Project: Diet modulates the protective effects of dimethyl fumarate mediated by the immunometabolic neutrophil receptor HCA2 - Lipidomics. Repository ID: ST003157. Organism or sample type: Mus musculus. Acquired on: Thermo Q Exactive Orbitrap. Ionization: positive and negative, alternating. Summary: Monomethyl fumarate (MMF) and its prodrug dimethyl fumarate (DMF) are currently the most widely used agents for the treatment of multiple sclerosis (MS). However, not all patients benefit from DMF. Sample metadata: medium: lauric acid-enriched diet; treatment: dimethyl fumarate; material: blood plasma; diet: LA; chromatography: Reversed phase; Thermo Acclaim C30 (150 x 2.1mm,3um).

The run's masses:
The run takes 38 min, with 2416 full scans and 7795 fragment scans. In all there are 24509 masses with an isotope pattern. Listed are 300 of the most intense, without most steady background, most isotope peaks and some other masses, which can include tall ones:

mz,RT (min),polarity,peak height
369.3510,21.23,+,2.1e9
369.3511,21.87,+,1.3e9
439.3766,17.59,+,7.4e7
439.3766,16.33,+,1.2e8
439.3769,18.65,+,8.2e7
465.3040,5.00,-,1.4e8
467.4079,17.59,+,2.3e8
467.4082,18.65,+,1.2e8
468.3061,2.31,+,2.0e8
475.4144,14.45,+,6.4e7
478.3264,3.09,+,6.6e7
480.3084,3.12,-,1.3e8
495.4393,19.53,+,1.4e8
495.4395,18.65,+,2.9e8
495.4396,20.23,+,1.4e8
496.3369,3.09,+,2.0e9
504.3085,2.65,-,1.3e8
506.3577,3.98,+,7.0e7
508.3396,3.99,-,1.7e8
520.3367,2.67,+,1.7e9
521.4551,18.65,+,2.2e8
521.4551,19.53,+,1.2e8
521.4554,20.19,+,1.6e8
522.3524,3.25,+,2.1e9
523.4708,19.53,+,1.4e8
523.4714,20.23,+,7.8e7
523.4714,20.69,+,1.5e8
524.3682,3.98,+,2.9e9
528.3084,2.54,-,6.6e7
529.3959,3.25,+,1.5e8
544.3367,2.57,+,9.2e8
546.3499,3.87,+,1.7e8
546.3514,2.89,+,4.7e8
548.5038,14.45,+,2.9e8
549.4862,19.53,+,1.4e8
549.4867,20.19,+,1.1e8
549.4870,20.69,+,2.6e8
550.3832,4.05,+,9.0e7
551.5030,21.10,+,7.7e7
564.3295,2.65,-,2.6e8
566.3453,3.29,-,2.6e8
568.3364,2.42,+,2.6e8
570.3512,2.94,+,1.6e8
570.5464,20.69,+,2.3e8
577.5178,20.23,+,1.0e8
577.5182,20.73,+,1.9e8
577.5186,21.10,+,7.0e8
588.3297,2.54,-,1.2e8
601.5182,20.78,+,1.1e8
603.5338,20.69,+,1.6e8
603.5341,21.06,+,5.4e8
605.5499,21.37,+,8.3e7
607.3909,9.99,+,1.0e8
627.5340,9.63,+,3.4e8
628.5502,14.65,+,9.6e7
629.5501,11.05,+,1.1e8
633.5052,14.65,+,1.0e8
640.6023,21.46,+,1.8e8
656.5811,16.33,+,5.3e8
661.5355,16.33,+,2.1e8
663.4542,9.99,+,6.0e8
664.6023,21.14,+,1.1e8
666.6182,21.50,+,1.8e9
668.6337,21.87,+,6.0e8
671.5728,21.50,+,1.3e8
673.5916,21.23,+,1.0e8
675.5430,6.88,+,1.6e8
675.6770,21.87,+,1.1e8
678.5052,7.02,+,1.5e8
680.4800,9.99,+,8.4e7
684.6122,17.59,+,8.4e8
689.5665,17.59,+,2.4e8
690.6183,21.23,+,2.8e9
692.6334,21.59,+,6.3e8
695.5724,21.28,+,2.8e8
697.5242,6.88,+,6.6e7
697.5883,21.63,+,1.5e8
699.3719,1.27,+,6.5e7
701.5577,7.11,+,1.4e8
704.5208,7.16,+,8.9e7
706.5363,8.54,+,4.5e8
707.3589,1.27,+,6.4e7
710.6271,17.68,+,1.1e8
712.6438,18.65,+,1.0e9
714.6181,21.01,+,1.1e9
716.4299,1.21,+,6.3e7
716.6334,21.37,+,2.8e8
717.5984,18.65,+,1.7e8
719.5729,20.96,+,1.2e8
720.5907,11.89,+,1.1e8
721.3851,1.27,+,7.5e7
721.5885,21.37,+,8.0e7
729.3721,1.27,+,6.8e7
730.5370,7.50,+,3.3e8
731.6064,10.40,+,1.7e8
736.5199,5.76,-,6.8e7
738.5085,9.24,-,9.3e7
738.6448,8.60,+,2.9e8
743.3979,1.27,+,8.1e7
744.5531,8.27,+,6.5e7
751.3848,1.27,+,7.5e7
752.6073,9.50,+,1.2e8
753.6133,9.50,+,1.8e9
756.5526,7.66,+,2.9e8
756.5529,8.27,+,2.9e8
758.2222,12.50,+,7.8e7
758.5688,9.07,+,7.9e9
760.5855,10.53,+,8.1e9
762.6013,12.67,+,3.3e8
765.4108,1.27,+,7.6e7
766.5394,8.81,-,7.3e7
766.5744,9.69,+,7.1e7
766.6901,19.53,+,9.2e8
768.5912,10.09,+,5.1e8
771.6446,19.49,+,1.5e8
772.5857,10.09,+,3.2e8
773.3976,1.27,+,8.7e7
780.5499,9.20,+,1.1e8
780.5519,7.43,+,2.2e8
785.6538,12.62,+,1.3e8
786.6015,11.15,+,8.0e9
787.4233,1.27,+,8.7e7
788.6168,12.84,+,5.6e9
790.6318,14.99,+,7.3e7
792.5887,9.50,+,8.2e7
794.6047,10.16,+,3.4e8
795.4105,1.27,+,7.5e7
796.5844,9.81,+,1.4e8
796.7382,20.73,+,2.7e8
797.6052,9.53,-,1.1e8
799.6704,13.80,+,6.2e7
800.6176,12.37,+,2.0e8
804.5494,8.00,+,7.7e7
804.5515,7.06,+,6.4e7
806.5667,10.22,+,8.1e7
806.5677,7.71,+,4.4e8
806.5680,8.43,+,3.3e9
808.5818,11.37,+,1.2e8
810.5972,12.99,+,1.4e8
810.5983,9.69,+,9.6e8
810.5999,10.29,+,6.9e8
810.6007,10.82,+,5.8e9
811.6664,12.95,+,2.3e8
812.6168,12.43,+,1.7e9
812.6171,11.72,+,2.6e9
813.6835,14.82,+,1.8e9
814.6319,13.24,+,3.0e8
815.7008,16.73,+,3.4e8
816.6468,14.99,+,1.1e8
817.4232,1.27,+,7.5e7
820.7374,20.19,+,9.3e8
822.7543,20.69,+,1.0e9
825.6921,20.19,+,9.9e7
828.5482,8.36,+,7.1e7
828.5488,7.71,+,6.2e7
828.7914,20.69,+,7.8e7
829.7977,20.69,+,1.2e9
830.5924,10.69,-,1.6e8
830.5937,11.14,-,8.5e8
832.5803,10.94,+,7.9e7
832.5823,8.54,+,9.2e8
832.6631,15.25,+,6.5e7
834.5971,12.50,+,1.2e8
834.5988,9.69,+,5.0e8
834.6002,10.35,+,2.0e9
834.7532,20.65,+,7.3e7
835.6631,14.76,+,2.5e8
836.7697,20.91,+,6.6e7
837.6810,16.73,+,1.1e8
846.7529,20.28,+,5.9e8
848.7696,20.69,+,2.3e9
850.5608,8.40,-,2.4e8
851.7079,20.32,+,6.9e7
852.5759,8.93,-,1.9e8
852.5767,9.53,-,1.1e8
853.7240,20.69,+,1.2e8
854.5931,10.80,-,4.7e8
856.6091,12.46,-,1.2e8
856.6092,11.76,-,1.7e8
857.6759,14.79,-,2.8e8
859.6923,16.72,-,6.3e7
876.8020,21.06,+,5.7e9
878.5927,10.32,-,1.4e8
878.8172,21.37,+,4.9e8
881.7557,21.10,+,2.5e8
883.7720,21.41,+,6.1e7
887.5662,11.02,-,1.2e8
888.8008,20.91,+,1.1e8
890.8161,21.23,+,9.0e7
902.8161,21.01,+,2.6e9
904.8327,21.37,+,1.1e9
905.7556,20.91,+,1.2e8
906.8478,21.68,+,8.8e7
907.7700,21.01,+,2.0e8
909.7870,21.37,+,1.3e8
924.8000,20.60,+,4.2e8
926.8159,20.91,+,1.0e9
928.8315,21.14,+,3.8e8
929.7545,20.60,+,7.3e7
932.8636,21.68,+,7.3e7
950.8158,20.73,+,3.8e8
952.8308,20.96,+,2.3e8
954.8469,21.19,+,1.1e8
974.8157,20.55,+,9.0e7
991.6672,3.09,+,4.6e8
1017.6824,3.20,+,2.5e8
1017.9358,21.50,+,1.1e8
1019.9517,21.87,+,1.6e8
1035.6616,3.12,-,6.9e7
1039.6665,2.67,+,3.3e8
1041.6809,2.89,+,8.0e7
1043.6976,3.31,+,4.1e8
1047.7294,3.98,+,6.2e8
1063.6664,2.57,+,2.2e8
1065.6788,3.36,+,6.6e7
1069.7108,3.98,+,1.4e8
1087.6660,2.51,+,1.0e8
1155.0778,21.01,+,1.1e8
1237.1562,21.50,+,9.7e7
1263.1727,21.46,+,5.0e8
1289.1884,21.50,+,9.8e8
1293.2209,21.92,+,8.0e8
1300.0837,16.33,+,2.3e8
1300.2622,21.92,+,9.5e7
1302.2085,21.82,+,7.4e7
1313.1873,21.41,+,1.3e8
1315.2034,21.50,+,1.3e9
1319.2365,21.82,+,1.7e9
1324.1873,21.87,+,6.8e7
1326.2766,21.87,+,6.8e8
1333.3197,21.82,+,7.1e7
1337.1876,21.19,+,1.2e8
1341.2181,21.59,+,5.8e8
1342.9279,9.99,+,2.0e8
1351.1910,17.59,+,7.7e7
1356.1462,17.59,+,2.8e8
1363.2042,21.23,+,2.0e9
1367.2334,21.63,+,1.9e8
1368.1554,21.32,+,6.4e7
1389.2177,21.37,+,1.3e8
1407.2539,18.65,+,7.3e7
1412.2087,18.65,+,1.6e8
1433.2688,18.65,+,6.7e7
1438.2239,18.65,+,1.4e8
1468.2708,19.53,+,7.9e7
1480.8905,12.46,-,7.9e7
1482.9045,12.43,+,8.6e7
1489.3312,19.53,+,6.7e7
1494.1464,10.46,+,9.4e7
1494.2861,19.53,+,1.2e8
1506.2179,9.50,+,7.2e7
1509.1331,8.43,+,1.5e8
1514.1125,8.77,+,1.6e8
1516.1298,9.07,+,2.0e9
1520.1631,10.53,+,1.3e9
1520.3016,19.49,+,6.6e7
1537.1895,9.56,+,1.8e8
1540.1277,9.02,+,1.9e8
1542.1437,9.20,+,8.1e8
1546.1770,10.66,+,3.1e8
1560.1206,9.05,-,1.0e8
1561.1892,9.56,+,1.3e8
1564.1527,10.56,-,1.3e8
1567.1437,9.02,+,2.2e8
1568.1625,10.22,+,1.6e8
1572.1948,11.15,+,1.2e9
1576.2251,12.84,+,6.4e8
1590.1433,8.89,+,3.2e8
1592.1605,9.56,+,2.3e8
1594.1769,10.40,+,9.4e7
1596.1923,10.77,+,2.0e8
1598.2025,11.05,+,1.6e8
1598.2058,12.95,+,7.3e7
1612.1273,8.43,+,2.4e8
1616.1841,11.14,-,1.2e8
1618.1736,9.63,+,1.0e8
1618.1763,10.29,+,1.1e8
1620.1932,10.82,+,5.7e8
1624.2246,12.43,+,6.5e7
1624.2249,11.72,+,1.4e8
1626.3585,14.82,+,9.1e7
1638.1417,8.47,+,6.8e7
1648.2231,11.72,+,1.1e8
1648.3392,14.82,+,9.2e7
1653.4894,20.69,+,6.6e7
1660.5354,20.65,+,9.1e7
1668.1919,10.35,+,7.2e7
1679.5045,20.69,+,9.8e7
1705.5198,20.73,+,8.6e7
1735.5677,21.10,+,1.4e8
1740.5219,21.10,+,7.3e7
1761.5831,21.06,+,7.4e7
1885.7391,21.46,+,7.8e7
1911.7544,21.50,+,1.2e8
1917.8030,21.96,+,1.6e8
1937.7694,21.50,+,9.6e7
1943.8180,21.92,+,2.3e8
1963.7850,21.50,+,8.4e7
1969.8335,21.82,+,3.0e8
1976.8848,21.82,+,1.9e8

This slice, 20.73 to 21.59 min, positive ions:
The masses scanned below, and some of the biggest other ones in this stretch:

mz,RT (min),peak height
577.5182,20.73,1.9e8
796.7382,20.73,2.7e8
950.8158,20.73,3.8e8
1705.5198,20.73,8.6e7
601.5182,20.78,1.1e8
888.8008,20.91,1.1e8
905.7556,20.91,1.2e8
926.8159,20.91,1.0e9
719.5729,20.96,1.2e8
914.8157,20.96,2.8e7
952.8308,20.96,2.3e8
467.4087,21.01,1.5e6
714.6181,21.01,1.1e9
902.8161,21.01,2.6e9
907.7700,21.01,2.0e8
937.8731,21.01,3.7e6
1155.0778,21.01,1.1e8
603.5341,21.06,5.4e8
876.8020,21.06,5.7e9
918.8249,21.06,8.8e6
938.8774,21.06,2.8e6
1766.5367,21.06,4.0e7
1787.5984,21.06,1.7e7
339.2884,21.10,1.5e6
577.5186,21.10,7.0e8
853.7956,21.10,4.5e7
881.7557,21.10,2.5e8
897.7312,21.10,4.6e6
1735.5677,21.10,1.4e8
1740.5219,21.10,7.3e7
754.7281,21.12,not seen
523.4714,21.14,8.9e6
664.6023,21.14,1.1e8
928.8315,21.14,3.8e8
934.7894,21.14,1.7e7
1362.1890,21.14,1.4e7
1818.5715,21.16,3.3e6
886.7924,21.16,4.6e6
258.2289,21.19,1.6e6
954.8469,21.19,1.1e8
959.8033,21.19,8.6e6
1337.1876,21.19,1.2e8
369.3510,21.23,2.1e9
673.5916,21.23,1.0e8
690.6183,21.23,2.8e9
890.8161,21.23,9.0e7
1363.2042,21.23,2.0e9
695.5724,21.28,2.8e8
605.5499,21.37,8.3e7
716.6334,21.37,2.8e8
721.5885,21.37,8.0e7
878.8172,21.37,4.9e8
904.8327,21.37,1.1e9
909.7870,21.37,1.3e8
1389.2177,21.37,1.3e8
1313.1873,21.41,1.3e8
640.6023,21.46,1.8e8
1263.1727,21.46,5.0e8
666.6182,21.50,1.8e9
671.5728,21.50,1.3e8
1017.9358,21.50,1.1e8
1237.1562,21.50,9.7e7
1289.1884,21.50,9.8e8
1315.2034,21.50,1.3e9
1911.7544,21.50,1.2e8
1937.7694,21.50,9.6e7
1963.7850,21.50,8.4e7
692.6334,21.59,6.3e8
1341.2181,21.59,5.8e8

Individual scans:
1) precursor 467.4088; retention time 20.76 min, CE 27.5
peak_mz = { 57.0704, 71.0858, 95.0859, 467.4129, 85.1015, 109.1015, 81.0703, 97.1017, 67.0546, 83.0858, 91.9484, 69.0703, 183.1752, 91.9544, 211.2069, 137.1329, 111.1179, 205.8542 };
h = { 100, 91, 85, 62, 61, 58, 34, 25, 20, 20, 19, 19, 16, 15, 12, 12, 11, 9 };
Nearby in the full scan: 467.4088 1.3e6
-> Best ion formula, uncertain: C29H55O4+.
Peak formulas, by exact mass:
- 57.0704: C4H9+
- 67.0546: C5H7+
- 69.0703: C5H9+
- 71.0858: C5H11+
- 81.0703: C6H9+
- 83.0858: C6H11+
- 85.1015: C6H13+
- 95.0859: C7H11+
- 97.1017: C7H13+
- 109.1015: C8H13+
- 111.1179: C8H15+
- 137.1329: C10H17+
- 183.1752: C12H23O+
- 211.2069: C14H27O+
- 467.4129: precursor

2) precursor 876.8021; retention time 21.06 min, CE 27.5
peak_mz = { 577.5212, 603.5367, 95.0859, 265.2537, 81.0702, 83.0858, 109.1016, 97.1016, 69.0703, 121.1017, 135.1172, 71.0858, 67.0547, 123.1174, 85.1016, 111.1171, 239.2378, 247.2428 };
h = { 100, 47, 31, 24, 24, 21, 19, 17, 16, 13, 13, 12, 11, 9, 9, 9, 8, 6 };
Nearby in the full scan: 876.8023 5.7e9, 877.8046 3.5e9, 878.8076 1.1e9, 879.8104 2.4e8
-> Level 3: TG 52:2 | C55H102O6 | [M+NH4]+.
Peak formulas, by exact mass:
- 67.0547: C5H7+
- 69.0703: C5H9+
- 71.0858: C5H11+
- 81.0702: C6H9+
- 83.0858: C6H11+
- 85.1016: C6H13+
- 95.0859: C7H11+
- 97.1016: C7H13+
- 109.1016: C8H13+
- 111.1171: C8H15+
- 121.1017: C9H13+
- 123.1174: C9H15+
- 135.1172: C10H15+
- 239.2378: C16H31O+
- 247.2428: C18H31+
- 265.2537: C18H33O+
- 577.5212: C37H69O4+
- 603.5367: C39H71O4+

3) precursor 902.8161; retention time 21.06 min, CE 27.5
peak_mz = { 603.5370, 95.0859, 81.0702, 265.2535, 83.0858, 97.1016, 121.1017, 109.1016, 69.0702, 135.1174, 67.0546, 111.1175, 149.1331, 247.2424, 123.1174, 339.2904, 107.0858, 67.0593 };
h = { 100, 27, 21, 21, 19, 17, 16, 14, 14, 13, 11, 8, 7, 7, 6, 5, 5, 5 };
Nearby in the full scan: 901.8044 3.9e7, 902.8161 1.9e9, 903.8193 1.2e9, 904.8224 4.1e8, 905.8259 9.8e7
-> Lipid: TG 54:3 (C57H104O6, [M+NH4]+).
Peak formulas, by exact mass:
- 67.0546: C5H7+
- 69.0702: C5H9+
- 81.0702: C6H9+
- 83.0858: C6H11+
- 95.0859: C7H11+
- 97.1016: C7H13+
- 107.0858: C8H11+
- 109.1016: C8H13+
- 111.1175: C8H15+
- 121.1017: C9H13+
- 123.1174: C9H15+
- 135.1174: C10H15+
- 149.1331: C11H17+
- 247.2424: C18H31+
- 265.2535: C18H33O+
- 339.2904: C21H39O3+
- 603.5370: C39H71O4+

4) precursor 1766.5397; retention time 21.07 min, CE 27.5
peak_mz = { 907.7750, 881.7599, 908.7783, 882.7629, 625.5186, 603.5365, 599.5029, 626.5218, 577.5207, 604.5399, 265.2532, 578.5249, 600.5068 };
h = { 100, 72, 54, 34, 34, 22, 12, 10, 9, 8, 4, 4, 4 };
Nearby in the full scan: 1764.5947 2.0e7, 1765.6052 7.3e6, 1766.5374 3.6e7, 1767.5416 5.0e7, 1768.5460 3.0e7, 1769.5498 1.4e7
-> Composition C114H205O12+; not identified further. Another ion of the same compound would help confirm this. Some main peaks are unassigned, so the spectrum may be mixed.

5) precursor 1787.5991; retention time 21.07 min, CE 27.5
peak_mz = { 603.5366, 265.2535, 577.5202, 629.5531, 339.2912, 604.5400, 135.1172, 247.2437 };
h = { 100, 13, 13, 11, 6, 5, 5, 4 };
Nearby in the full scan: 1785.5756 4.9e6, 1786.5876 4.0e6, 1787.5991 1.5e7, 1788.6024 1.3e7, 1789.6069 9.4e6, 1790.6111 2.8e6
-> Comes out with scan 3, and the two masses fit one molecule, C57H104O6, as [M+NH4]+ there and [2M+NH4]+ here. The ion is then C114H212NO12+.

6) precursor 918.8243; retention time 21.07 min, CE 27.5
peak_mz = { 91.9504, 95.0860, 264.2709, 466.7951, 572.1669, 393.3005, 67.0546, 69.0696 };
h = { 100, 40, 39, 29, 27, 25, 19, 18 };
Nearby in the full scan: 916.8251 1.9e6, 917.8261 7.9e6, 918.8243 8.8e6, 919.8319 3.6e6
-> Best ion formula, uncertain: C58H110NO6+. What was isolated is the M+2 isotope of that ion.

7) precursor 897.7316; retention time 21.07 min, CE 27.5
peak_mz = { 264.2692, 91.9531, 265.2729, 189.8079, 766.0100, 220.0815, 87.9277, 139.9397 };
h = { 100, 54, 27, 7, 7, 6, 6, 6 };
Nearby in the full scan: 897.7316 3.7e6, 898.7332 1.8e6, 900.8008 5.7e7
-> Appears at about the same time as scan 2, and the two masses fit one molecule, C55H102O6, as [M+NH4]+ there and [M+K]+ here. So this ion is probably C55H102KO6+.

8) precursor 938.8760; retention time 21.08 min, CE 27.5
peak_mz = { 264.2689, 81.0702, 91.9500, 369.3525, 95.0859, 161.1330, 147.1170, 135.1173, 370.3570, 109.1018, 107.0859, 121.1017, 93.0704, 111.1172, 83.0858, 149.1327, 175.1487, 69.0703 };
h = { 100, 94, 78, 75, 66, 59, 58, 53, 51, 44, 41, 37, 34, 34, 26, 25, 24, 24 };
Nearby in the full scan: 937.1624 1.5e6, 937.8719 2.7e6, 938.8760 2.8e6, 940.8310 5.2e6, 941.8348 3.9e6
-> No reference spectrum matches. No formula scored well. By mass alone: 161.1330 C12H17+, 149.1327 C11H17+, 135.1173 C10H15+, 121.1017 C9H13+, 111.1172 C8H15+, 109.1018 C8H13+, 107.0859 C8H11+, 95.0859 C7H11+, 93.0704 C7H9+, 83.0858 C6H11+, 81.0702 C6H9+, 69.0703 C5H9+.

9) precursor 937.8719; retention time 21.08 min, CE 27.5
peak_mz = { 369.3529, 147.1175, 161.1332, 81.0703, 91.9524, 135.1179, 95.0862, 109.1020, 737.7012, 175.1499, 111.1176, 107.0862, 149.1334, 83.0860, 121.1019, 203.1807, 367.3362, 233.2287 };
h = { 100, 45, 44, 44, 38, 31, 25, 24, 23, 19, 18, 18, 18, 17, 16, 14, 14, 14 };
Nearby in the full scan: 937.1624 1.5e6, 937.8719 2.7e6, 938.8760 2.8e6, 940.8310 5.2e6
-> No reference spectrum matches. No formula scored well. By mass alone: 161.1332 C12H17+, 149.1334 C11H17+, 147.1175 C11H15+, 135.1179 C10H15+, 121.1019 C9H13+, 111.1176 C8H15+, 109.1020 C8H13+, 107.0862 C8H11+, 95.0862 C7H11+, 83.0860 C6H11+, 81.0703 C6H9+.

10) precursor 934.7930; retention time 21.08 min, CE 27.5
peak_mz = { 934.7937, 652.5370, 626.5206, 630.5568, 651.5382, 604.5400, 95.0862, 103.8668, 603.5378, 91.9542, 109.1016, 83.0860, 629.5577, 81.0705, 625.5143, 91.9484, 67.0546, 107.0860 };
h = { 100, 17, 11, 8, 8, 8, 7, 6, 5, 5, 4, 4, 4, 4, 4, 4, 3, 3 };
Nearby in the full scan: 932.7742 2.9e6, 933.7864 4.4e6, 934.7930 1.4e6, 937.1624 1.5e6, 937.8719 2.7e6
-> Best ion formula, uncertain: C60H104NO6+. A better scan would help confirm this.
Peak formulas, by exact mass:
- 67.0546: C5H7+
- 81.0705: C6H9+
- 83.0860: C6H11+
- 95.0862: C7H11+
- 107.0860: C8H11+
- 109.1016: C8H13+
- 603.5378: C39H71O4+
- 626.5206: C40H68NO4+
- 629.5577: C41H73O4+
- 651.5382: C43H71O4+
- 652.5370: C42H70NO4+
- 934.7937: precursor

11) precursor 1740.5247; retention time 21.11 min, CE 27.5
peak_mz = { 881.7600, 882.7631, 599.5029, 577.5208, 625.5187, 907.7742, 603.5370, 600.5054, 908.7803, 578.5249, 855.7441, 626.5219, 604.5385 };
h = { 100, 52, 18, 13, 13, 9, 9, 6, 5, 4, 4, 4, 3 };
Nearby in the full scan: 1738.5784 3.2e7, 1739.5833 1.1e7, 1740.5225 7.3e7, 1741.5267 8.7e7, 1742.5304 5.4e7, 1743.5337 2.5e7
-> Comes out with scan 2, and the two masses fit one molecule, C55H102O6, as [M+NH4]+ there and [2M+Na]+ here. That would make the ion C110H204NaO12+.

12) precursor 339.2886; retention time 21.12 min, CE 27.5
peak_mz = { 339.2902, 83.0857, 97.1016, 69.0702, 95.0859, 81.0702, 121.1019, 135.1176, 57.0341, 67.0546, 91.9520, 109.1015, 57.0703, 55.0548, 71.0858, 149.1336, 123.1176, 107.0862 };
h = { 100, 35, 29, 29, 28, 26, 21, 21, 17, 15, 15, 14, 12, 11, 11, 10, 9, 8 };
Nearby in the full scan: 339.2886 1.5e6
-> Composition C21H39O3+; not identified further. Class: Glycerolipids.
Peak formulas, by exact mass:
- 55.0548: C4H7+
- 57.0341: C3H5O+
- 57.0703: C4H9+
- 67.0546: C5H7+
- 69.0702: C5H9+
- 71.0858: C5H11+
- 81.0702: C6H9+
- 83.0857: C6H11+
- 95.0859: C7H11+
- 97.1016: C7H13+
- 107.0862: C8H11+
- 109.1015: C8H13+
- 121.1019: C9H13+
- 123.1176: C9H15+
- 135.1176: C10H15+
- 149.1336: C11H17+
- 339.2902: precursor

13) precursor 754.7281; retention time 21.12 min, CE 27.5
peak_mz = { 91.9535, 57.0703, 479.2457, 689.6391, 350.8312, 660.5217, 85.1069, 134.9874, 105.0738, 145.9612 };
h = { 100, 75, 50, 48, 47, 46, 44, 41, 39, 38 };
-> Best ion formula, uncertain: C47H96NO5+. Some main peaks are unassigned, so the spectrum may be mixed.

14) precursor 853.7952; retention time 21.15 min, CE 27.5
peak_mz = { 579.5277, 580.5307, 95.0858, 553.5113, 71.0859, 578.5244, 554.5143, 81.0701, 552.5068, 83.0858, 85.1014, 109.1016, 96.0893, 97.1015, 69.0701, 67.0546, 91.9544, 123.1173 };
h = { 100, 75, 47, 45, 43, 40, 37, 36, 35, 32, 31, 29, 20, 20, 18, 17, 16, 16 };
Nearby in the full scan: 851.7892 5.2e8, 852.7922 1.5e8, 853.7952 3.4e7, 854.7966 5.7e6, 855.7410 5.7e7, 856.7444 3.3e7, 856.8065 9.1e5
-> Best ion formula, uncertain: C52H105N2O6+. Another ion of the same compound would help confirm this.
Peak formulas, by exact mass:
- 67.0546: C5H7+
- 69.0701: C5H9+
- 71.0859: C5H11+
- 81.0701: C6H9+
- 83.0858: C6H11+
- 85.1014: C6H13+
- 95.0858: C7H11+
- 97.1015: C7H13+
- 109.1016: C8H13+
- 123.1173: C9H15+
- 554.5143: C34H68NO4+
- 580.5307: C36H70NO4+

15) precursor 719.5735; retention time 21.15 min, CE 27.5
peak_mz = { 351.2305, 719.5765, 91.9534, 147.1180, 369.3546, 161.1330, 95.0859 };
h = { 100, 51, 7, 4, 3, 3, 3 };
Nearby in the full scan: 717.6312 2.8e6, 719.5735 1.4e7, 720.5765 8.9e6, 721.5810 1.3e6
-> Probably CE 22:6, C49H76O2, as [M+Na]+.
Peak formulas, by exact mass:
- 147.1180: C11H15+
- 719.5765: precursor

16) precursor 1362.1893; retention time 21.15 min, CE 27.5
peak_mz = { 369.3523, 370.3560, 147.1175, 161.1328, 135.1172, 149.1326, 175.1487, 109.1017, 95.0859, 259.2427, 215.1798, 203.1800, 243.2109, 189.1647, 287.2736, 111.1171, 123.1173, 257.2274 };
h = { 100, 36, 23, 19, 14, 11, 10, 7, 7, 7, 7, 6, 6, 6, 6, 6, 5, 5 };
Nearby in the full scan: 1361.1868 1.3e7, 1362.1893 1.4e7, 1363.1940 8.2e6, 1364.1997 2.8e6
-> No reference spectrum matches. No formula scored well. By mass alone: 161.1328 C12H17+, 147.1175 C11H15+, 135.1172 C10H15+, 123.1173 C9H15+, 111.1171 C8H15+, 109.1017 C8H13+, 95.0859 C7H11+.

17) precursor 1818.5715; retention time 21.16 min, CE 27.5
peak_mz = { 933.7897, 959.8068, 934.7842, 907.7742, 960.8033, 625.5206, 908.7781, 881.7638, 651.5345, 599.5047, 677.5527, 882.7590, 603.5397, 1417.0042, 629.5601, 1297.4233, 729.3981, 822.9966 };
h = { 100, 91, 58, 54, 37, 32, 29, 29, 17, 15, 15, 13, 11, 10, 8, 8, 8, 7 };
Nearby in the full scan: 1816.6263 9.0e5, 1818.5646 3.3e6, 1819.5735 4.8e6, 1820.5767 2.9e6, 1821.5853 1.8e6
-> Best ion formula, uncertain: C118H209O12+. Another ion of the same compound would help confirm this. Some main peaks are unassigned, so the spectrum may be mixed.

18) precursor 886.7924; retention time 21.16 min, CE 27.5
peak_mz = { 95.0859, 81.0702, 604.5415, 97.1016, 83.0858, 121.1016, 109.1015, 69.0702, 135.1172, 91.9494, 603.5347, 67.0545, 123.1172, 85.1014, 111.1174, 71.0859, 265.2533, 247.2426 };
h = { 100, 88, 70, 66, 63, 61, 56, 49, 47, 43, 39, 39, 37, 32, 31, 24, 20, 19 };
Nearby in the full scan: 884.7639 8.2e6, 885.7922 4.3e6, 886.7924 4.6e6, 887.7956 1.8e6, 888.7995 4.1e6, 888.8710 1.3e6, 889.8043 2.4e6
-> Best ion formula, uncertain: C56H104NO6+.
Peak formulas, by exact mass:
- 67.0545: C5H7+
- 69.0702: C5H9+
- 71.0859: C5H11+
- 81.0702: C6H9+
- 83.0858: C6H11+
- 85.1014: C6H13+
- 95.0859: C7H11+
- 97.1016: C7H13+
- 109.1015: C8H13+
- 111.1174: C8H15+
- 121.1016: C9H13+
- 123.1172: C9H15+
- 135.1172: C10H15+
- 247.2426: C18H31+
- 265.2533: C18H33O+
- 603.5347: C39H71O4+

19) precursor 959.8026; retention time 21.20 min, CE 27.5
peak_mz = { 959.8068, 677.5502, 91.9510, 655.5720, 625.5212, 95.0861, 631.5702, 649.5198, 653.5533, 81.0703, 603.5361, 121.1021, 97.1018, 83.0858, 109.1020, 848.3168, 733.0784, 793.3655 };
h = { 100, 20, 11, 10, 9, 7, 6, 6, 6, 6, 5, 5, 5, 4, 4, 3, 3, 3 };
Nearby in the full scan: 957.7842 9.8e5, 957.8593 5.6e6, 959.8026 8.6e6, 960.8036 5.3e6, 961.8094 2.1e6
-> Ion C61H108NaO6+, likely [M+Na]+ of C61H108O6; structure open. Class: Glycerolipids.
Peak formulas, by exact mass:
- 81.0703: C6H9+
- 83.0858: C6H11+
- 95.0861: C7H11+
- 97.1018: C7H13+
- 109.1020: C8H13+
- 121.1021: C9H13+
- 655.5720: C43H75O4+
- 959.8068: precursor

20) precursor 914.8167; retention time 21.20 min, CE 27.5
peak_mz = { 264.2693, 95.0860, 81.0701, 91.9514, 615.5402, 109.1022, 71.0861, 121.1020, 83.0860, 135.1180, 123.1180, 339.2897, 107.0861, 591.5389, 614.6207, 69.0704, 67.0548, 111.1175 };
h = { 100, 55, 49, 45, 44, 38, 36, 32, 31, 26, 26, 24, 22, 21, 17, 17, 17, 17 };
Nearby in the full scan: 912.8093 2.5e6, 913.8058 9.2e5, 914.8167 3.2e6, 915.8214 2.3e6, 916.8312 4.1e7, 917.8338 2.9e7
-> Composition C58H108NO6+; not identified further. Class: Glycerolipids.
Peak formulas, by exact mass:
- 67.0548: C5H7+
- 69.0704: C5H9+
- 71.0861: C5H11+
- 81.0701: C6H9+
- 83.0860: C6H11+
- 95.0860: C7H11+
- 107.0861: C8H11+
- 109.1022: C8H13+
- 111.1175: C8H15+
- 121.1020: C9H13+
- 123.1180: C9H15+
- 135.1180: C10H15+
- 264.2693: C18H34N+
- 339.2897: C21H39O3+
- 591.5389: C38H71O4+
- 614.6207: C42H80NO+
- 615.5402: C40H71O4+

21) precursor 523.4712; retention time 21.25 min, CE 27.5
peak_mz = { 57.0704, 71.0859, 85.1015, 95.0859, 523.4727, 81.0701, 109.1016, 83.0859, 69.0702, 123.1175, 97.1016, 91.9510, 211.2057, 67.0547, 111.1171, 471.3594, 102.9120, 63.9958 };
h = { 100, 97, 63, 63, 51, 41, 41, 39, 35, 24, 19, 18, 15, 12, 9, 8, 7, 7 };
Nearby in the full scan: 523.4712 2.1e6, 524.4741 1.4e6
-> Ion C33H63O4+, likely [M+H-H2O]+ of C33H64O5; structure open. Class: Glycerolipids.
Peak formulas, by exact mass:
- 57.0704: C4H9+
- 67.0547: C5H7+
- 69.0702: C5H9+
- 71.0859: C5H11+
- 81.0701: C6H9+
- 83.0859: C6H11+
- 85.1015: C6H13+
- 95.0859: C7H11+
- 97.1016: C7H13+
- 109.1016: C8H13+
- 111.1171: C8H15+
- 123.1175: C9H15+
- 211.2057: C14H27O+
- 523.4727: precursor

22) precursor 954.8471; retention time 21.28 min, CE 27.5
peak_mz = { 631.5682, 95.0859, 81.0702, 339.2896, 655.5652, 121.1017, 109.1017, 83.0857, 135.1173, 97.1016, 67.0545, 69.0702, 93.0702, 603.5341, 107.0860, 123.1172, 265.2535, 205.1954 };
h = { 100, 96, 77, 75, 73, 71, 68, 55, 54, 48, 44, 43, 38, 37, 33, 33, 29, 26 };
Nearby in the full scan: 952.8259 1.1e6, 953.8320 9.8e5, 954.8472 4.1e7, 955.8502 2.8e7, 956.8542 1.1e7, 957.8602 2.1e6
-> Elutes with scan 19, and the two masses fit one molecule, C61H108O6, as [M+Na]+ there and [M+NH4]+ here. Lipid: TG 58:5 (C61H108O6, [M+NH4]+).
Peak formulas, by exact mass:
- 67.0545: C5H7+
- 69.0702: C5H9+
- 81.0702: C6H9+
- 83.0857: C6H11+
- 93.0702: C7H9+
- 95.0859: C7H11+
- 97.1016: C7H13+
- 107.0860: C8H11+
- 109.1017: C8H13+
- 121.1017: C9H13+
- 123.1172: C9H15+
- 135.1173: C10H15+
- 205.1954: C15H25+
- 265.2535: C18H33O+
- 339.2896: C21H39O3+
- 603.5341: C39H71O4+
- 631.5682: C41H75O4+
- 655.5652: C43H75O4+

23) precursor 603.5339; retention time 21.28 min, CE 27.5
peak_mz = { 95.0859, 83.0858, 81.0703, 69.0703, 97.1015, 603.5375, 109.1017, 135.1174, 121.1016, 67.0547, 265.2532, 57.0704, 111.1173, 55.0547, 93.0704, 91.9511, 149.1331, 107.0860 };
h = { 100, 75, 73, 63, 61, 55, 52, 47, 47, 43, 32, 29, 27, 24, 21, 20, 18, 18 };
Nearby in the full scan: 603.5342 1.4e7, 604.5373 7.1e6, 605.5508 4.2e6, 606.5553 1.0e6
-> Ion C39H71O4+, likely [M+H-H2O]+ of C39H72O5; structure open. Class: Glycerolipids.
Peak formulas, by exact mass:
- 55.0547: C4H7+
- 57.0704: C4H9+
- 67.0547: C5H7+
- 69.0703: C5H9+
- 81.0703: C6H9+
- 83.0858: C6H11+
- 93.0704: C7H9+
- 95.0859: C7H11+
- 97.1015: C7H13+
- 107.0860: C8H11+
- 109.1017: C8H13+
- 111.1173: C8H15+
- 121.1016: C9H13+
- 135.1174: C10H15+
- 149.1331: C11H17+
- 265.2532: C18H33O+
- 603.5375: precursor

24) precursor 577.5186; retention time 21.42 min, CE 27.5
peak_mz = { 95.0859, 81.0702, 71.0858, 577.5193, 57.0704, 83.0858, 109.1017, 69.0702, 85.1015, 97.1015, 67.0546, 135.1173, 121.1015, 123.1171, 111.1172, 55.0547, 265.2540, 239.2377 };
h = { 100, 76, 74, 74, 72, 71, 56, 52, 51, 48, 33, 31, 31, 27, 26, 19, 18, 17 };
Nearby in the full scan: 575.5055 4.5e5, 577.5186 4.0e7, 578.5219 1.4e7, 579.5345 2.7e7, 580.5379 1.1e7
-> Composition C37H69O4+; not identified further. Class: Glycerolipids.
Peak formulas, by exact mass:
- 55.0547: C4H7+
- 57.0704: C4H9+
- 67.0546: C5H7+
- 69.0702: C5H9+
- 71.0858: C5H11+
- 81.0702: C6H9+
- 83.0858: C6H11+
- 85.1015: C6H13+
- 95.0859: C7H11+
- 97.1015: C7H13+
- 109.1017: C8H13+
- 111.1172: C8H15+
- 121.1015: C9H13+
- 123.1171: C9H15+
- 135.1173: C10H15+
- 239.2377: C16H31O+
- 265.2540: C18H33O+
- 577.5193: precursor

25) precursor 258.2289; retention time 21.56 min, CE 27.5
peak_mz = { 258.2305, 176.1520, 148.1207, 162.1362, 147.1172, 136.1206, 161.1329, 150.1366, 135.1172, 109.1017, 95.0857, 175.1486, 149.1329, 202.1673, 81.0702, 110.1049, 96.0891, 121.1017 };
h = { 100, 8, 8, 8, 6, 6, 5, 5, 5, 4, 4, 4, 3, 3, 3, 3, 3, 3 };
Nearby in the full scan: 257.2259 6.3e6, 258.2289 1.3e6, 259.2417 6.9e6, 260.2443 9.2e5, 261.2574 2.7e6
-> Best ion formula, uncertain: C19H29+. What was isolated is the M+1 isotope of that ion.

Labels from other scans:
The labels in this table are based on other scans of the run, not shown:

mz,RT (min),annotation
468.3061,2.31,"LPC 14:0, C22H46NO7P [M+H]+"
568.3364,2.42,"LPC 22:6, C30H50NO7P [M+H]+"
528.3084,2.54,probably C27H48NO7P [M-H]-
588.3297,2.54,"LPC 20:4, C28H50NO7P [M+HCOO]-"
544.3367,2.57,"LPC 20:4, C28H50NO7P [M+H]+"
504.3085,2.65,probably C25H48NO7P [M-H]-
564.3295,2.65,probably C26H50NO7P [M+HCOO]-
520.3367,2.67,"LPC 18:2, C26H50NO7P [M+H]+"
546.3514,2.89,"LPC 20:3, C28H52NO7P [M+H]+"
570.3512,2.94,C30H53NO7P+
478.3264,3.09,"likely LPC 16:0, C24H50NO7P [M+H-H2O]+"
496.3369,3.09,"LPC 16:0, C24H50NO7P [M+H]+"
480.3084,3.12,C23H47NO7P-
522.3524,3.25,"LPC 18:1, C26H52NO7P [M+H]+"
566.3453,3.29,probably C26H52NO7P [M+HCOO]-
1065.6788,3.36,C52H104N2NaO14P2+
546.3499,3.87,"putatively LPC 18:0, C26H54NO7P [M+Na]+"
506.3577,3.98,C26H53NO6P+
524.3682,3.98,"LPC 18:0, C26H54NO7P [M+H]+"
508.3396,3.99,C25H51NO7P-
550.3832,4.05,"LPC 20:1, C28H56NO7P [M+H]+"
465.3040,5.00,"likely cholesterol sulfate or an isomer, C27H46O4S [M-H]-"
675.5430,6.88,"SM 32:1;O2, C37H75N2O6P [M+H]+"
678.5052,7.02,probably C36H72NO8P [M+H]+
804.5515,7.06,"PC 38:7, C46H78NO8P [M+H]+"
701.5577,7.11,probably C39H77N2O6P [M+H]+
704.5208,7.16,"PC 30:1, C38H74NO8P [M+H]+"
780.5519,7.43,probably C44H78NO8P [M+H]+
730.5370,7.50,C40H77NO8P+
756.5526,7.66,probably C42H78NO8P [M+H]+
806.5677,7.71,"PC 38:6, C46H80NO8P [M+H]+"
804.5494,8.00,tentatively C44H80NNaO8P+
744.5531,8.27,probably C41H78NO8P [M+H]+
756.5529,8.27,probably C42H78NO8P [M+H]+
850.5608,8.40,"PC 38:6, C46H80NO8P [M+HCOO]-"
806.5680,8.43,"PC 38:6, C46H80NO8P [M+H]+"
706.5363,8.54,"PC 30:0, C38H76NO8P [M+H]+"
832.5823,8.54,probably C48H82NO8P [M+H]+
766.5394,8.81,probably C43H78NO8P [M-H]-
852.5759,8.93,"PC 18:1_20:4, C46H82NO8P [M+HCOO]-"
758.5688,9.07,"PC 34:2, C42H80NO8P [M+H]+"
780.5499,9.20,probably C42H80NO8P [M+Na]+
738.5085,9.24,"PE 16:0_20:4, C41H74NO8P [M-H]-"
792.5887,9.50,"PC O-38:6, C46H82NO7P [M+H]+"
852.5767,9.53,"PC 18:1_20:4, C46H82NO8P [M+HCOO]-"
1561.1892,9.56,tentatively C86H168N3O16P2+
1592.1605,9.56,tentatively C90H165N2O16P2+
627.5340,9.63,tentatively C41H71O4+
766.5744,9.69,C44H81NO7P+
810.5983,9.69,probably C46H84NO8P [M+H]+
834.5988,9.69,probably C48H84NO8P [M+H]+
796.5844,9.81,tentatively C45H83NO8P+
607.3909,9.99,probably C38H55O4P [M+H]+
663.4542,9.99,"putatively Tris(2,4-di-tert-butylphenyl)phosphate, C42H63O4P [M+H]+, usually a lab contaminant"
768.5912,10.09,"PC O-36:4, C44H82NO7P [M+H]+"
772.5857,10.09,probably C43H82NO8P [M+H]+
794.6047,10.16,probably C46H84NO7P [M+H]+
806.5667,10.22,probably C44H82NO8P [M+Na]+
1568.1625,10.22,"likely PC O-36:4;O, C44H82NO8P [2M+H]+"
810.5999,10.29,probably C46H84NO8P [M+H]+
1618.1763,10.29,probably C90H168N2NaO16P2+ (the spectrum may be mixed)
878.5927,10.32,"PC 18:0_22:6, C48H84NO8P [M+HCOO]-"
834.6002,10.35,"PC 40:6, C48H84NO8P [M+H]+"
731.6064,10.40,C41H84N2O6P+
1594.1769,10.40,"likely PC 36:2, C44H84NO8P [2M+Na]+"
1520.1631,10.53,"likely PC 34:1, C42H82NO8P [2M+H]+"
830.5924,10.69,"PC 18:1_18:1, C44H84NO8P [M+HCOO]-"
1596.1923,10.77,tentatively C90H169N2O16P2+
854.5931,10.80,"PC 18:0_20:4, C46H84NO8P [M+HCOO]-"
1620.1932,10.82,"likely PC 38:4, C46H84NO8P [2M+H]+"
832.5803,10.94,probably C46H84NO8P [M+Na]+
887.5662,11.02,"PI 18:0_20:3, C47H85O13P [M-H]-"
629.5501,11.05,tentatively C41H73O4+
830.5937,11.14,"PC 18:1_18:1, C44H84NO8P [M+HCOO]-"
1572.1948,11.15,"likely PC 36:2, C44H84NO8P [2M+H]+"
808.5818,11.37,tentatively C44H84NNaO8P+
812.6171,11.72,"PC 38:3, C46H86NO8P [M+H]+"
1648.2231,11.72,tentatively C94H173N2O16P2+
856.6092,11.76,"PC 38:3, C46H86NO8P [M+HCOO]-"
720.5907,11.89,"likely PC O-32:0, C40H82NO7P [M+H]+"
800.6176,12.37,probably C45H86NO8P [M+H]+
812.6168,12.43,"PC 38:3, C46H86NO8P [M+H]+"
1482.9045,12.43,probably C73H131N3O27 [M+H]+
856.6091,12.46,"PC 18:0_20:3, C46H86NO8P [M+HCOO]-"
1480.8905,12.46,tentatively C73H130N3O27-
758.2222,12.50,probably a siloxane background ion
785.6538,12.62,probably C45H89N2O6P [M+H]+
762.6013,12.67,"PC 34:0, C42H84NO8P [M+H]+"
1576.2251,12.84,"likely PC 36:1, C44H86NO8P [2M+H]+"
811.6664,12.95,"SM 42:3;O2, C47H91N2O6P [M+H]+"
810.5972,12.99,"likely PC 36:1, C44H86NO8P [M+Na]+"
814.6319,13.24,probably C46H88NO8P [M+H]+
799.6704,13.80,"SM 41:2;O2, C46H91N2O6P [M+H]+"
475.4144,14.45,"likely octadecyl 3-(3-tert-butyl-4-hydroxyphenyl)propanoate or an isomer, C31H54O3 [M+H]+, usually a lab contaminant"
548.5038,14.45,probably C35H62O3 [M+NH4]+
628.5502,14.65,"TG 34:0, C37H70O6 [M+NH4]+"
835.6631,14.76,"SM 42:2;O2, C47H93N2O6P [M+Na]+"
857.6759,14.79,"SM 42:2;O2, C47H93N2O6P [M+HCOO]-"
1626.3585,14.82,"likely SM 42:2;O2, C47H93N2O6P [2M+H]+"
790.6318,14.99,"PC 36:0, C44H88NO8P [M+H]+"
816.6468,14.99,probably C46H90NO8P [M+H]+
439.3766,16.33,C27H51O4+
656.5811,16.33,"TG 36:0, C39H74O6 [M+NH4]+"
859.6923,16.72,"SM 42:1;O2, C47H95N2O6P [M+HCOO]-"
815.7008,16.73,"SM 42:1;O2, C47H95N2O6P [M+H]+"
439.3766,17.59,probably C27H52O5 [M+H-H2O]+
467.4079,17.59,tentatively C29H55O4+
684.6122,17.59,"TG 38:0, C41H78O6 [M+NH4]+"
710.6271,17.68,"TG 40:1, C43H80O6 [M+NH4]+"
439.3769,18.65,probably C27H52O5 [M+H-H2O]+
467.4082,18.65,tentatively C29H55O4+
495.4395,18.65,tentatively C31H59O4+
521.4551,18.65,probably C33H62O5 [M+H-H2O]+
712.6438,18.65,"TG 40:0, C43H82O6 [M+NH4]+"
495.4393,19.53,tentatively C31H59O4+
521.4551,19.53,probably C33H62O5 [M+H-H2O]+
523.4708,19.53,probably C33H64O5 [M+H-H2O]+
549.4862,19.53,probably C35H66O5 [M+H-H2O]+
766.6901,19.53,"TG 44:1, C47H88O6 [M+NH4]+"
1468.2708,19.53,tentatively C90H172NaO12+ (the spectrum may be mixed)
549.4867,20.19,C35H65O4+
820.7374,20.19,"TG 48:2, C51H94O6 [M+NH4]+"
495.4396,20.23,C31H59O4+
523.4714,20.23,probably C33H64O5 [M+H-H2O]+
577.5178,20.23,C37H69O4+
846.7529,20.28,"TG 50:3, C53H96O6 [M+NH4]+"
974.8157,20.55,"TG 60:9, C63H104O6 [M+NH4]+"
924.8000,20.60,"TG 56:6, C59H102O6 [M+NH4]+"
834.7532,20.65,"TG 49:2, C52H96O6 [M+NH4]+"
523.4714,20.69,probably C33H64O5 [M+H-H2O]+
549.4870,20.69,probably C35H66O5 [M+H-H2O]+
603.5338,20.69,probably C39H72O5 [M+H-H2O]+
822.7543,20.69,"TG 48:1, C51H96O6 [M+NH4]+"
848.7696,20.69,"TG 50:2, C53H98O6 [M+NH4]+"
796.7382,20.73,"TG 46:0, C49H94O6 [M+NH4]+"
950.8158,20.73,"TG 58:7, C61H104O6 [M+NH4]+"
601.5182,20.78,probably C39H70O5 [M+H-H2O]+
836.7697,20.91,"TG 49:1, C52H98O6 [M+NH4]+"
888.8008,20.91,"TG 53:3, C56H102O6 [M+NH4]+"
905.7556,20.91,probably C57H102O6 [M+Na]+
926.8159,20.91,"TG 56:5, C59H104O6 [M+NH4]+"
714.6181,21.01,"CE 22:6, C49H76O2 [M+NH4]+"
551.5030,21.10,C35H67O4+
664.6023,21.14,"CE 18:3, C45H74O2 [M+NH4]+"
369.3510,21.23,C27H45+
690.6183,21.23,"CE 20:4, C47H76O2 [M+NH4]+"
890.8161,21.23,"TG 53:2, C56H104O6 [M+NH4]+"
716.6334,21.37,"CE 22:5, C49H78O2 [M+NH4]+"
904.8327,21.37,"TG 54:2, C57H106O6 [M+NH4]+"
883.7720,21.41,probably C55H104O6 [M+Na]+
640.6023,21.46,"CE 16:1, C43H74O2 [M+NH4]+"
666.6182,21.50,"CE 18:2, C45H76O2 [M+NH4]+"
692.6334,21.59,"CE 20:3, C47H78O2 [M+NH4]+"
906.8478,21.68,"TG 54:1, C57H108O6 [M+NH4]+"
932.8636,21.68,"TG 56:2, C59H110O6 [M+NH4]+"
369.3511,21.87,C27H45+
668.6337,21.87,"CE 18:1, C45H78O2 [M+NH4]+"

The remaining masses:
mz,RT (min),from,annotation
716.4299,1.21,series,"likely an ethoxylated polymer, in a series with steps of C2H4O"
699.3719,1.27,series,"likely an ethoxylated polymer, in a series with steps of C2H4O"
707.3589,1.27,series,"likely an ethoxylated polymer, in a series with steps of C2H4O"
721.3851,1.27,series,"likely an ethoxylated polymer, in a series with steps of C2H4O"
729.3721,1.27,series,"likely an ethoxylated polymer, in a series with steps of C2H4O"
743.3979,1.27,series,"likely an ethoxylated polymer, in a series with steps of C2H4O"
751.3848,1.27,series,"likely an ethoxylated polymer, in a series with steps of C2H4O"
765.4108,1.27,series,"likely an ethoxylated polymer, in a series with steps of C2H4O"
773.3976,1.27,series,"likely an ethoxylated polymer, in a series with steps of C2H4O"
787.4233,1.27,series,"likely an ethoxylated polymer, in a series with steps of C2H4O"
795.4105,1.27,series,"likely an ethoxylated polymer, in a series with steps of C2H4O"
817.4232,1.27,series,"likely an ethoxylated polymer, in a series with steps of C2H4O"
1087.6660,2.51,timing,probably [2M+H]+ of the molecule that gives 544.3367 (LPC 20:4)
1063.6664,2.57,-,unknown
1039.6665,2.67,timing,probably [2M+H]+ of the molecule that gives 520.3367 (LPC 18:2)
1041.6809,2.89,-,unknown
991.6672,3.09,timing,probably [2M+H]+ of the molecule that gives 496.3369 (LPC 16:0)
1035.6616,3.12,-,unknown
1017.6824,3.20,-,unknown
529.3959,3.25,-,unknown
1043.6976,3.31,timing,probably [2M+H]+ of the molecule that gives 522.3524 (LPC 18:1)
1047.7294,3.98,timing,probably [2M+H]+ of the molecule that gives 524.3682 (LPC 18:0)
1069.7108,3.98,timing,probably [2M+Na]+ of the molecule that gives 524.3682 (LPC 18:0)
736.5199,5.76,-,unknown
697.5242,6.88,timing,probably [M+Na]+ of the molecule that gives 675.5430 (SM 32:1;O2)
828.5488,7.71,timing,probably [M+Na]+ of the molecule that gives 806.5677 (PC 38:6)
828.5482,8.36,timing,probably [M+Na]+ of the molecule that gives 806.5680 (PC 38:6)
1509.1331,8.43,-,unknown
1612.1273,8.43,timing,probably [2M+H]+ of the molecule that gives 806.5680 (PC 38:6)
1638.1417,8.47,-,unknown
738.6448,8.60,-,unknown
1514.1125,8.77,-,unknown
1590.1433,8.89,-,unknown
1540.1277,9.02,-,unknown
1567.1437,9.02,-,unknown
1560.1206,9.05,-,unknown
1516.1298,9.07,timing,probably [2M+H]+ of the molecule that gives 758.5688 (PC 34:2)
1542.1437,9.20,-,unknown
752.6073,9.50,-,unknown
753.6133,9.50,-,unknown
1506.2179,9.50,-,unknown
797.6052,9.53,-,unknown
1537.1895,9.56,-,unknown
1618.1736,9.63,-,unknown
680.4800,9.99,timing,"probably [M+NH4]+ of the molecule that gives 663.4542 (putatively Tris(2,4-di-tert-butylphenyl)phosphate), usually a lab contaminant"
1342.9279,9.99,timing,"probably [2M+NH4]+ of the molecule that gives 663.4542 (putatively Tris(2,4-di-tert-butylphenyl)phosphate), usually a lab contaminant"
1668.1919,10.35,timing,probably [2M+H]+ of the molecule that gives 834.6002 (PC 40:6)
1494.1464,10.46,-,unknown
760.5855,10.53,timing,probably [M+H]+ of the molecule that gives 1520.1631 (likely PC 34:1)
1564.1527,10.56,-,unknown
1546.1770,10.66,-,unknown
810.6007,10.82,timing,probably [M+H]+ of the molecule that gives 1620.1932 (likely PC 38:4)
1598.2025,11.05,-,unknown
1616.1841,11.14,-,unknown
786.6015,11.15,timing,probably [M+H]+ of the molecule that gives 1572.1948 (likely PC 36:2)
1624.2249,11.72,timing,probably [2M+H]+ of the molecule that gives 812.6171 (PC 38:3)
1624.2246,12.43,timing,probably [2M+H]+ of the molecule that gives 812.6168 (PC 38:3)
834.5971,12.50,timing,probably [M+Na]+ of the molecule that gives 812.6168 (PC 38:3)
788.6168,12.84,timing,probably [M+H]+ of the molecule that gives 1576.2251 (likely PC 36:1)
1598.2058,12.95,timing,probably [2M+Na]+ of the molecule that gives 810.5972 (likely PC 36:1)
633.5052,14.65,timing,probably [M+Na]+ of the molecule that gives 628.5502 (TG 34:0)
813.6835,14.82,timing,probably [M+H]+ of the molecule that gives 835.6631 (SM 42:2;O2)
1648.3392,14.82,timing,probably [2M+Na]+ of the molecule that gives 835.6631 (SM 42:2;O2)
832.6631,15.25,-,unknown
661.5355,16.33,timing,probably [M+Na]+ of the molecule that gives 656.5811 (TG 36:0)
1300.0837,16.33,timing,probably [2M+Na]+ of the molecule that gives 656.5811 (TG 36:0)
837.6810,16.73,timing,probably [M+Na]+ of the molecule that gives 815.7008 (SM 42:1;O2)
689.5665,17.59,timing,probably [M+Na]+ of the molecule that gives 684.6122 (TG 38:0)
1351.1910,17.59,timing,probably [2M+NH4]+ of the molecule that gives 684.6122 (TG 38:0)
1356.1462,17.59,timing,probably [2M+Na]+ of the molecule that gives 684.6122 (TG 38:0)
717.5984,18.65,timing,probably [M+Na]+ of the molecule that gives 712.6438 (TG 40:0)
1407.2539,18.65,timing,probably [2M+NH4]+ of the molecule that gives 712.6438 (TG 40:0)
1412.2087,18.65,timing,probably [2M+Na]+ of the molecule that gives 712.6438 (TG 40:0)
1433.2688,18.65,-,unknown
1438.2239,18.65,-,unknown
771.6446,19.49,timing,probably [M+Na]+ of the molecule that gives 766.6901 (TG 44:1)
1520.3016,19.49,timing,probably [2M+Na]+ of the molecule that gives 766.6901 (TG 44:1)
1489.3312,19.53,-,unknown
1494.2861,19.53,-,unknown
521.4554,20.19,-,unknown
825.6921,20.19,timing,probably [M+Na]+ of the molecule that gives 820.7374 (TG 48:2)
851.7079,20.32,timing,probably [M+Na]+ of the molecule that gives 846.7529 (TG 50:3)
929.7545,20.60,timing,probably [M+Na]+ of the molecule that gives 924.8000 (TG 56:6)
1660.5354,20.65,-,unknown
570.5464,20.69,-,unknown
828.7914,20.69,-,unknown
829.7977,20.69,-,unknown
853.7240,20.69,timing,probably [M+Na]+ of the molecule that gives 848.7696 (TG 50:2)
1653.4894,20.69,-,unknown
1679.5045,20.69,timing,probably [2M+NH4]+ of the molecule that gives 848.7696 (TG 50:2)
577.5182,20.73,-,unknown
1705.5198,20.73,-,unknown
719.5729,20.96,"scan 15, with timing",probably [M+Na]+ of the molecule that gives 714.6181 (CE 22:6)
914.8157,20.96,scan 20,C58H108NO6+
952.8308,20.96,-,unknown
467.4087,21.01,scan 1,tentatively C29H55O4+
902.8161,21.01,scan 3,"TG 54:3, C57H104O6 [M+NH4]+"
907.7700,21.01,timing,probably [M+Na]+ of the molecule that gives 902.8161 (TG 54:3)
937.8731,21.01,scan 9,unknown
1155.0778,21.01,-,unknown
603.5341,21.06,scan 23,probably C39H72O5 [M+H-H2O]+
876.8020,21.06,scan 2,"TG 52:2, C55H102O6 [M+NH4]+"
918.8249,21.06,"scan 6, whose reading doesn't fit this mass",unknown
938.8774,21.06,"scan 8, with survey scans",probably an isotope peak of 937.8731
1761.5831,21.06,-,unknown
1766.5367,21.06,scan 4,probably C114H205O12+ (the spectrum may be mixed)
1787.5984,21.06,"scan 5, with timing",probably [2M+NH4]+ of the molecule that gives 902.8161 (TG 54:3)
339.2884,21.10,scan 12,C21H39O3+
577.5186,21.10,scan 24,C37H69O4+
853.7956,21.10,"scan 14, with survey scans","probably an isotope peak of 850.7862, and not the ion that its scan alone suggests"
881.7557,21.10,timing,probably [M+Na]+ of the molecule that gives 876.8020 (TG 52:2)
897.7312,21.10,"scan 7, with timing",probably [M+K]+ of the molecule that gives 876.8020 (TG 52:2)
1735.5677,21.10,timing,probably [2M+NH4]+ of the molecule that gives 876.8020 (TG 52:2)
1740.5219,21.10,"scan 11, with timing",probably [2M+Na]+ of the molecule that gives 876.8020 (TG 52:2)
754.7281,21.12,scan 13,"tentatively C47H96NO5+ (the spectrum may be mixed) (not in the survey scan, so doubtful)"
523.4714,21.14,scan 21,probably C33H64O5 [M+H-H2O]+
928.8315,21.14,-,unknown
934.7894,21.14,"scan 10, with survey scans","probably an isotope peak of 933.7863, and not the ion that its scan alone suggests"
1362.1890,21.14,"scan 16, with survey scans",probably an isotope peak of 1361.1866
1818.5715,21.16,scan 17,tentatively C118H209O12+ (the spectrum may be mixed)
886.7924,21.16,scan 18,tentatively C56H104NO6+
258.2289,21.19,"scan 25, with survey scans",probably an isotope peak of 257.2258
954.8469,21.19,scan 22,"TG 58:5, C61H108O6 [M+NH4]+"
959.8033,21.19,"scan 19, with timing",probably [M+Na]+ of the molecule that gives 954.8469 (TG 58:5)
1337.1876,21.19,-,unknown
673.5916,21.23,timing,probably [M+H]+ of the molecule that gives 690.6183 (CE 20:4)
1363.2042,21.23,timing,probably [2M+NH4]+ of the molecule that gives 690.6183 (CE 20:4)
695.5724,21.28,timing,probably [M+Na]+ of the molecule that gives 690.6183 (CE 20:4)
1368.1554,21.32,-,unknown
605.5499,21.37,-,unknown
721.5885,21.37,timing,probably [M+Na]+ of the molecule that gives 716.6334 (CE 22:5)
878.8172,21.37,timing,probably [M+NH4]+ of the molecule that gives 883.7720 (C55H104O6)
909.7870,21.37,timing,probably [M+Na]+ of the molecule that gives 904.8327 (TG 54:2)
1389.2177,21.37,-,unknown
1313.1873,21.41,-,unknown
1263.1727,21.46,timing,probably [2M+NH4]+ of the molecule that gives 640.6023 (CE 16:1)
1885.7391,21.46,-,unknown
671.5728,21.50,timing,probably [M+Na]+ of the molecule that gives 666.6182 (CE 18:2)
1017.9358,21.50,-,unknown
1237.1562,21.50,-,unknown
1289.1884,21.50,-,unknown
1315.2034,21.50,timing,probably [2M+NH4]+ of the molecule that gives 666.6182 (CE 18:2)
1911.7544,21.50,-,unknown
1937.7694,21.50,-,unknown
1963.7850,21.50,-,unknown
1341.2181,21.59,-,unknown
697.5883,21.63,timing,probably [M+Na]+ of the molecule that gives 692.6334 (CE 20:3)
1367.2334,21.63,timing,probably [2M+NH4]+ of the molecule that gives 692.6334 (CE 20:3)
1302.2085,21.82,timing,probably [2M+H]+ of the molecule that gives 668.6337 (CE 18:1)
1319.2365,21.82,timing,probably [2M+NH4]+ of the molecule that gives 668.6337 (CE 18:1)
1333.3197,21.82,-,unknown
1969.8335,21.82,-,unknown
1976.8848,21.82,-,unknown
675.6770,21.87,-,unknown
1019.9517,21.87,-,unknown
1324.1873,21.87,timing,probably [2M+Na]+ of the molecule that gives 668.6337 (CE 18:1)
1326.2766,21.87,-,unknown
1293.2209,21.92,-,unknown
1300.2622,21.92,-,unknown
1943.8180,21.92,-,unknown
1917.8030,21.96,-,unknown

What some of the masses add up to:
- At 2.57 min, 2 masses probably come from one molecule, LPC 20:4 (C28H50NO7P): 544.3367 [M+H]+ and 1087.6660 [2M+H]+.
- At 2.67 min, 2 masses probably come from one molecule, LPC 18:2 (C26H50NO7P): 520.3367 [M+H]+ and 1039.6665 [2M+H]+.
- At 3.09 min, 2 masses probably come from one molecule, LPC 16:0 (C24H50NO7P): 496.3369 [M+H]+ and 991.6672 [2M+H]+.
- At 3.25 min, 2 masses probably come from one molecule, LPC 18:1 (C26H52NO7P): 522.3524 [M+H]+ and 1043.6976 [2M+H]+.
- At 3.98 min, 3 masses probably come from one molecule, LPC 18:0 (C26H54NO7P): 524.3682 [M+H]+, 1047.7294 [2M+H]+ and 1069.7108 [2M+Na]+.
- At 6.88 min, 2 masses probably come from one molecule, SM 32:1;O2 (C37H75N2O6P): 675.5430 [M+H]+ and 697.5242 [M+Na]+.
- At 7.71 min, 2 masses probably come from one molecule, PC 38:6 (C46H80NO8P): 806.5677 [M+H]+ and 828.5488 [M+Na]+.
- At 8.43 min, 3 masses probably come from one molecule, PC 38:6 (C46H80NO8P): 806.5680 [M+H]+, 828.5482 [M+Na]+ and 1612.1273 [2M+H]+.
- At 9.07 min, 2 masses probably come from one molecule, PC 34:2 (C42H80NO8P): 758.5688 [M+H]+ and 1516.1298 [2M+H]+.
- At 9.99 min, 3 masses probably come from one molecule, putatively Tris(2,4-di-tert-butylphenyl)phosphate (C42H63O4P), usually a lab contaminant: 663.4542 [M+H]+, 680.4800 [M+NH4]+ and 1342.9279 [2M+NH4]+.
- At 10.35 min, 2 masses probably come from one molecule, PC 40:6 (C48H84NO8P): 834.6002 [M+H]+ and 1668.1919 [2M+H]+.
- At 10.53 min, 2 masses probably come from one molecule, likely PC 34:1 (C42H82NO8P): 1520.1631 [2M+H]+ and 760.5855 [M+H]+.
- At 10.82 min, 2 masses probably come from one molecule, likely PC 38:4 (C46H84NO8P): 1620.1932 [2M+H]+ and 810.6007 [M+H]+.
- At 11.15 min, 2 masses probably come from one molecule, likely PC 36:2 (C44H84NO8P): 1572.1948 [2M+H]+ and 786.6015 [M+H]+.
- At 11.72 min, 2 masses probably come from one molecule, PC 38:3 (C46H86NO8P): 812.6171 [M+H]+ and 1624.2249 [2M+H]+.
- At 12.43 min, 3 masses probably come from one molecule, PC 38:3 (C46H86NO8P): 812.6168 [M+H]+, 834.5971 [M+Na]+ and 1624.2246 [2M+H]+.
- At 12.84 min, 2 masses probably come from one molecule, likely PC 36:1 (C44H86NO8P): 1576.2251 [2M+H]+ and 788.6168 [M+H]+.
- At 12.99 min, 2 masses probably come from one molecule, likely PC 36:1 (C44H86NO8P): 810.5972 [M+Na]+ and 1598.2058 [2M+Na]+.
- At 14.65 min, 2 masses probably come from one molecule, TG 34:0 (C37H70O6): 628.5502 [M+NH4]+ and 633.5052 [M+Na]+.
- At 14.76 min, 3 masses probably come from one molecule, SM 42:2;O2 (C47H93N2O6P): 835.6631 [M+Na]+, 813.6835 [M+H]+ and 1648.3392 [2M+Na]+.
- At 16.33 min, 3 masses probably come from one molecule, TG 36:0 (C39H74O6): 656.5811 [M+NH4]+, 661.5355 [M+Na]+ and 1300.0837 [2M+Na]+.
- At 16.73 min, 2 masses probably come from one molecule, SM 42:1;O2 (C47H95N2O6P): 815.7008 [M+H]+ and 837.6810 [M+Na]+.
- At 17.59 min, 4 masses probably come from one molecule, TG 38:0 (C41H78O6): 684.6122 [M+NH4]+, 689.5665 [M+Na]+, 1356.1462 [2M+Na]+ and 1351.1910 [2M+NH4]+.
- At 18.65 min, 4 masses probably come from one molecule, TG 40:0 (C43H82O6): 712.6438 [M+NH4]+, 717.5984 [M+Na]+, 1412.2087 [2M+Na]+ and 1407.2539 [2M+NH4]+.
- At 19.53 min, 3 masses probably come from one molecule, TG 44:1 (C47H88O6): 766.6901 [M+NH4]+, 771.6446 [M+Na]+ and 1520.3016 [2M+Na]+.
- At 20.19 min, 2 masses probably come from one molecule, TG 48:2 (C51H94O6): 820.7374 [M+NH4]+ and 825.6921 [M+Na]+.
- At 20.28 min, 2 masses probably come from one molecule, TG 50:3 (C53H96O6): 846.7529 [M+NH4]+ and 851.7079 [M+Na]+.
- At 20.60 min, 2 masses probably come from one molecule, TG 56:6 (C59H102O6): 924.8000 [M+NH4]+ and 929.7545 [M+Na]+.
- At 20.69 min, 3 masses probably come from one molecule, TG 50:2 (C53H98O6): 848.7696 [M+NH4]+, 853.7240 [M+Na]+ and 1679.5045 [2M+NH4]+.
- At 21.01 min, 3 masses probably come from one molecule, TG 54:3 (C57H104O6): 902.8161 [M+NH4]+, 907.7700 [M+Na]+ and 1787.5984 [2M+NH4]+.
- At 21.01 min, 2 masses probably come from one molecule, CE 22:6 (C49H76O2): 714.6181 [M+NH4]+ and 719.5729 [M+Na]+.
- At 21.06 min, 5 masses probably come from one molecule, TG 52:2 (C55H102O6): 876.8020 [M+NH4]+, 881.7557 [M+Na]+, 897.7312 [M+K]+, 1740.5219 [2M+Na]+ and 1735.5677 [2M+NH4]+.
- At 21.19 min, 2 masses probably come from one molecule, TG 58:5 (C61H108O6): 954.8469 [M+NH4]+ and 959.8033 [M+Na]+.
- At 21.23 min, 4 masses probably come from one molecule, CE 20:4 (C47H76O2): 690.6183 [M+NH4]+, 673.5916 [M+H]+, 695.5724 [M+Na]+ and 1363.2042 [2M+NH4]+.
- At 21.37 min, 2 masses probably come from one molecule, TG 54:2 (C57H106O6): 904.8327 [M+NH4]+ and 909.7870 [M+Na]+.
- At 21.37 min, 2 masses probably come from one molecule, CE 22:5 (C49H78O2): 716.6334 [M+NH4]+ and 721.5885 [M+Na]+.
- At 21.41 min, 2 masses probably come from one molecule, C55H104O6: 883.7720 [M+Na]+ and 878.8172 [M+NH4]+.
- At 21.46 min, 2 masses probably come from one molecule, CE 16:1 (C43H74O2): 640.6023 [M+NH4]+ and 1263.1727 [2M+NH4]+.
- At 21.50 min, 3 masses probably come from one molecule, CE 18:2 (C45H76O2): 666.6182 [M+NH4]+, 671.5728 [M+Na]+ and 1315.2034 [2M+NH4]+.
- At 21.59 min, 3 masses probably come from one molecule, CE 20:3 (C47H78O2): 692.6334 [M+NH4]+, 697.5883 [M+Na]+ and 1367.2334 [2M+NH4]+.
- At 21.87 min, 4 masses probably come from one molecule, CE 18:1 (C45H78O2): 668.6337 [M+NH4]+, 1302.2085 [2M+H]+, 1324.1873 [2M+Na]+ and 1319.2365 [2M+NH4]+.